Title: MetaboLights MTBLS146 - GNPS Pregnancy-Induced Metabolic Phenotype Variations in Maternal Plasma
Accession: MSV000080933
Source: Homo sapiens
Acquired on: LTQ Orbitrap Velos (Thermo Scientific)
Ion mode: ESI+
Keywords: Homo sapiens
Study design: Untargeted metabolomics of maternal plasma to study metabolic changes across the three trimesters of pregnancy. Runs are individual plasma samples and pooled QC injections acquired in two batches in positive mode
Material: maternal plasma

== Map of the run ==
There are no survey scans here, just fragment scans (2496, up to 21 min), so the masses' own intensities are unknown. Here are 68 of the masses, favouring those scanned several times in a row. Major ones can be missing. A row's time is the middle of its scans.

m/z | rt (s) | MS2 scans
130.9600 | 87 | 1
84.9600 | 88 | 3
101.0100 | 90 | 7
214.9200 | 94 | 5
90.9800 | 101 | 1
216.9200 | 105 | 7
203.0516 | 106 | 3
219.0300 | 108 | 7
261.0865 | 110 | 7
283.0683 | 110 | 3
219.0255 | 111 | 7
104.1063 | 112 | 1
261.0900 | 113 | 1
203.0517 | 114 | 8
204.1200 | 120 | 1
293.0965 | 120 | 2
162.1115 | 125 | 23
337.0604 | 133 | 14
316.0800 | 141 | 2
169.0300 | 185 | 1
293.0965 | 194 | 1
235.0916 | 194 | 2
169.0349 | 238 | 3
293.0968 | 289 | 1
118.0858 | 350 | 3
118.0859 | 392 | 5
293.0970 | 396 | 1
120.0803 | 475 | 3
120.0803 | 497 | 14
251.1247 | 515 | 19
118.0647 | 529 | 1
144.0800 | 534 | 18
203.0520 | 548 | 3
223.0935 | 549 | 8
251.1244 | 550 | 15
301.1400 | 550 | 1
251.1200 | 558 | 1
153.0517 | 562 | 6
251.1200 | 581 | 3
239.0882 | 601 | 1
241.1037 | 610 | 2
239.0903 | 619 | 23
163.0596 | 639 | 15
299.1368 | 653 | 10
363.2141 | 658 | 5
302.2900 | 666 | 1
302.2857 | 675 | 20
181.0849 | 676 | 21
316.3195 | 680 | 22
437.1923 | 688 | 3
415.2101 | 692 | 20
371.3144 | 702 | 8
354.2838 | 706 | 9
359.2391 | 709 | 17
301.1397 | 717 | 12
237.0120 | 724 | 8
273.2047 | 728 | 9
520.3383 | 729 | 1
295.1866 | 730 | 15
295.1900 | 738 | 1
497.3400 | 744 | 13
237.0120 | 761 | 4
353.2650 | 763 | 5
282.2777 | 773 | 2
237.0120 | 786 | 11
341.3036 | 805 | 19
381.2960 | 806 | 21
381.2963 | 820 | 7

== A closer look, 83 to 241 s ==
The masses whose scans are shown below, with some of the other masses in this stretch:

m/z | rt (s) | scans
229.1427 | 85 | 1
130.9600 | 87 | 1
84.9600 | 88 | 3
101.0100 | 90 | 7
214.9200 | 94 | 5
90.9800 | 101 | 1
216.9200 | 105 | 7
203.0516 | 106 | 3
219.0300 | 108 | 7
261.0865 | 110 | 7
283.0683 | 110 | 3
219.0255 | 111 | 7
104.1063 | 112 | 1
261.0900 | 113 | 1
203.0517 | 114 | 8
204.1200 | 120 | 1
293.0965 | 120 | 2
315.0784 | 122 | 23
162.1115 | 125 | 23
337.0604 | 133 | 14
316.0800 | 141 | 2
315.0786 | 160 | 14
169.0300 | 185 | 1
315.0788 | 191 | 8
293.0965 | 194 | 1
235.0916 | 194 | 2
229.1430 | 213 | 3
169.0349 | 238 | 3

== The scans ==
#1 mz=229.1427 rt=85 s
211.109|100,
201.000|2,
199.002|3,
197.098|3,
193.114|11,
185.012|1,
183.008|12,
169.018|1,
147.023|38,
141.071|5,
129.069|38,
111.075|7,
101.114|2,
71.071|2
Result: Best ion formula, uncertain: C12H21O4+. This scan alone may not settle the call. Much of the strong signal is not assigned to this ion.

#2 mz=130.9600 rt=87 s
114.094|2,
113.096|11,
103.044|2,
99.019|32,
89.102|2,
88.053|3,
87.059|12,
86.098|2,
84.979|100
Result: Likely inorganic or metal-containing ion. This scan alone may not settle the call. (p = 0.78)

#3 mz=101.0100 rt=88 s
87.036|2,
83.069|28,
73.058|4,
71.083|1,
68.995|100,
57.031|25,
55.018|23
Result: Likely inorganic or metal-containing ion. This scan alone may not settle the call. (p = 0.78)

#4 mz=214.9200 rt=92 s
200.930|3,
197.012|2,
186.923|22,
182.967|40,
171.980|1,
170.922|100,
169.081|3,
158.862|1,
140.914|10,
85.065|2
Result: Likely inorganic or metal-containing ion. This scan alone may not settle the call. (p = 0.78)

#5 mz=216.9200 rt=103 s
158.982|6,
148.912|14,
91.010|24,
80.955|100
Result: Likely inorganic or metal-containing ion. (p = 0.80)

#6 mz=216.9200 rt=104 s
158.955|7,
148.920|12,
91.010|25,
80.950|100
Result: Likely inorganic or metal-containing ion. (p = 0.65)

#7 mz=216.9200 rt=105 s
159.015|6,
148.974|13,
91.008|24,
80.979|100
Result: Likely inorganic or metal-containing ion. (p = 0.65)

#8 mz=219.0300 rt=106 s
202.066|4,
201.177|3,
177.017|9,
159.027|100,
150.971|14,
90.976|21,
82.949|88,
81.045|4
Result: Likely inorganic or metal-containing ion. This scan alone may not settle the call. (p = 0.78)

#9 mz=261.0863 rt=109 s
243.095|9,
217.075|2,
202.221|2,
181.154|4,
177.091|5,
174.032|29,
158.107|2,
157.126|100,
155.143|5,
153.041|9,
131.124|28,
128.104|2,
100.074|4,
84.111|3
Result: Ion formula C8H18N2NaO4S+; adduct and structure open. This scan alone may not settle the call. Much of the strong signal is not assigned to this ion.

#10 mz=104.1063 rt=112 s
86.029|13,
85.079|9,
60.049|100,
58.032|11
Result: Best ion formula, uncertain: C5H14NO+. This scan alone may not settle the call. Much of the strong signal is not assigned to this ion.

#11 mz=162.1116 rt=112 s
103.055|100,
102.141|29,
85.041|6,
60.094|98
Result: Best ion formula, uncertain: C7H16NO3+. This scan alone may not settle the call. Much of the strong signal is not assigned to this ion.

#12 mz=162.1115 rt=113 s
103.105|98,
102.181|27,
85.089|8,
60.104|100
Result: Best ion formula, uncertain: C7H16NO3+. This scan alone may not settle the call. Much of the strong signal is not assigned to this ion.

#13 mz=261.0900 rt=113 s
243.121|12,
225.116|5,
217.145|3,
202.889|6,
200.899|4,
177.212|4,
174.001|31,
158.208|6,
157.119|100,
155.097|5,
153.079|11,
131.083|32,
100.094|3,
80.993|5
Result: Ion formula C8H18N2NaO4S+; adduct and structure open. This scan alone may not settle the call.

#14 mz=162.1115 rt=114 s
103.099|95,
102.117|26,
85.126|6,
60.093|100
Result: Best ion formula, uncertain: C7H16NO3+. This scan alone may not settle the call. Much of the strong signal is not assigned to this ion.

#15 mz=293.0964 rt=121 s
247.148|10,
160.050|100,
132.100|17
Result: Ion formula C10H17N2O8+; adduct and structure open. This scan alone may not settle the call. Much of the strong signal is not assigned to this ion.

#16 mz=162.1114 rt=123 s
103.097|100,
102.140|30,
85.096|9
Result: Best ion formula, uncertain: C7H16NO3+. This scan alone may not settle the call. Much of the strong signal is not assigned to this ion.

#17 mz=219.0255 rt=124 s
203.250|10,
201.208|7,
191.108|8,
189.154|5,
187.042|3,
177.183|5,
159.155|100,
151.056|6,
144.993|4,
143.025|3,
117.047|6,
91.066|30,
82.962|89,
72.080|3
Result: Likely inorganic or metal-containing ion. This scan alone may not settle the call. (p = 0.77)

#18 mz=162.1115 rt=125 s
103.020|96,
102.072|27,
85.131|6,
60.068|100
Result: Best ion formula, uncertain: C7H16NO3+. This scan alone may not settle the call. Much of the strong signal is not assigned to this ion.

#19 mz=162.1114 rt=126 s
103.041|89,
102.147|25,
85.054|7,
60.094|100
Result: Best ion formula, uncertain: C7H16NO3+. This scan alone may not settle the call. Much of the strong signal is not assigned to this ion.

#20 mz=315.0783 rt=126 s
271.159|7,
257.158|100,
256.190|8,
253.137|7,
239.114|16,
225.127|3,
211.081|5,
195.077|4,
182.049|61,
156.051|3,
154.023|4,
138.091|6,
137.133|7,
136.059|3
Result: Best ion formula, uncertain: C10H16N2NaO8+. This scan alone may not settle the call. Much of the strong signal is not assigned to this ion.

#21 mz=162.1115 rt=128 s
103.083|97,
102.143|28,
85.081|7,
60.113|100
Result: Best ion formula, uncertain: C7H16NO3+. This scan alone may not settle the call. Much of the strong signal is not assigned to this ion.

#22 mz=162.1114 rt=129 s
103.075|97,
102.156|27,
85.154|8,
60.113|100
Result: Best ion formula, uncertain: C7H16NO3+. This scan alone may not settle the call. Much of the strong signal is not assigned to this ion.

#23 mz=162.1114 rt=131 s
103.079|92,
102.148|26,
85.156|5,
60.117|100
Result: Best ion formula, uncertain: C7H16NO3+. This scan alone may not settle the call. Much of the strong signal is not assigned to this ion.

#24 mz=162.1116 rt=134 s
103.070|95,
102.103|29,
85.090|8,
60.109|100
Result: Best ion formula, uncertain: C7H16NO3+. This scan alone may not settle the call. Much of the strong signal is not assigned to this ion.

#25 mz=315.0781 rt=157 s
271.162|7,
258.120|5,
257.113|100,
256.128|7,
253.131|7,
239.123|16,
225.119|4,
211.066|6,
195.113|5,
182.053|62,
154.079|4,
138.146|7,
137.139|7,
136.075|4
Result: Best ion formula, uncertain: C10H16N2NaO8+. This scan alone may not settle the call. Much of the strong signal is not assigned to this ion.

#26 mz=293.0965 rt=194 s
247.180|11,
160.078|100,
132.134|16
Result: Best ion formula, uncertain: C10H17N2O8+. This ion alone may not settle the call. Much of the strong signal is not assigned to this ion.

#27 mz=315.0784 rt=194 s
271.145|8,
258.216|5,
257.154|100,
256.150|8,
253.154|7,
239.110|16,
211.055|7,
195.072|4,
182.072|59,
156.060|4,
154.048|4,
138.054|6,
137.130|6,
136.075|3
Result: Best ion formula, uncertain: C10H16N2NaO8+. This scan alone may not settle the call. Much of the strong signal is not assigned to this ion.

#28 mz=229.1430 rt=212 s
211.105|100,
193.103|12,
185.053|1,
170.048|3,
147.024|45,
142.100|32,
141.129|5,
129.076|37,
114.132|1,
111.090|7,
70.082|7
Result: Best ion formula, uncertain: C12H21O4+. This scan alone may not settle the call. Much of the strong signal is not assigned to this ion.

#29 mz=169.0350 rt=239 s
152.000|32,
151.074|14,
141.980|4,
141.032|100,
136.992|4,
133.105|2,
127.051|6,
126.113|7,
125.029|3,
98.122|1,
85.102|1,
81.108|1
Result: Ion formula C5H5N4O3+; adduct and structure open. This scan alone may not settle the call. Much of the strong signal is not assigned to this ion.

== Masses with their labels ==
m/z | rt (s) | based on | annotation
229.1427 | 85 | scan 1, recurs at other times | tentatively C12H21O4+ (the spectrum may be mixed) (perhaps background, or a peak's tail)
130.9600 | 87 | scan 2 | probably an inorganic or metal-containing ion
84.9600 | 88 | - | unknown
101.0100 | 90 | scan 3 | probably an inorganic or metal-containing ion
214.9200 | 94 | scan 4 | probably an inorganic or metal-containing ion
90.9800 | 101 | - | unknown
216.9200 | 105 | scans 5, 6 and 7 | probably an inorganic or metal-containing ion
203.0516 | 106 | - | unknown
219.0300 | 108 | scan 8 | probably an inorganic or metal-containing ion
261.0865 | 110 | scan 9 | probably C8H18N2NaO4S+ (the spectrum may be mixed)
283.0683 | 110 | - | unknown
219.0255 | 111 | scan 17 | probably an inorganic or metal-containing ion
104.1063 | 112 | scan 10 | tentatively C5H14NO+ (the spectrum may be mixed)
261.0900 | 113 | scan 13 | probably C8H18N2NaO4S+
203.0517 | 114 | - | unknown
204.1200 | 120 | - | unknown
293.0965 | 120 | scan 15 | probably C10H17N2O8+ (the spectrum may be mixed)
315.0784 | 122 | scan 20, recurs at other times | tentatively C10H16N2NaO8+ (the spectrum may be mixed) (perhaps background, or a peak's tail)
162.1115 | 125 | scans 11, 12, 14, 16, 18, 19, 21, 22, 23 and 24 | tentatively C7H16NO3+ (the spectrum may be mixed)
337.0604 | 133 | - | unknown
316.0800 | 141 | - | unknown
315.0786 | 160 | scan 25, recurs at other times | tentatively C10H16N2NaO8+ (the spectrum may be mixed) (perhaps background, or a peak's tail)
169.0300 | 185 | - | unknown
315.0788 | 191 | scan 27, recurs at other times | tentatively C10H16N2NaO8+ (the spectrum may be mixed) (perhaps background, or a peak's tail)
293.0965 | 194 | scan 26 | tentatively C10H17N2O8+ (the spectrum may be mixed)
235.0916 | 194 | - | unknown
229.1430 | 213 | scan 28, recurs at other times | tentatively C12H21O4+ (the spectrum may be mixed) (perhaps background, or a peak's tail)
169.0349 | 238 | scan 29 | probably C5H5N4O3+ (the spectrum may be mixed)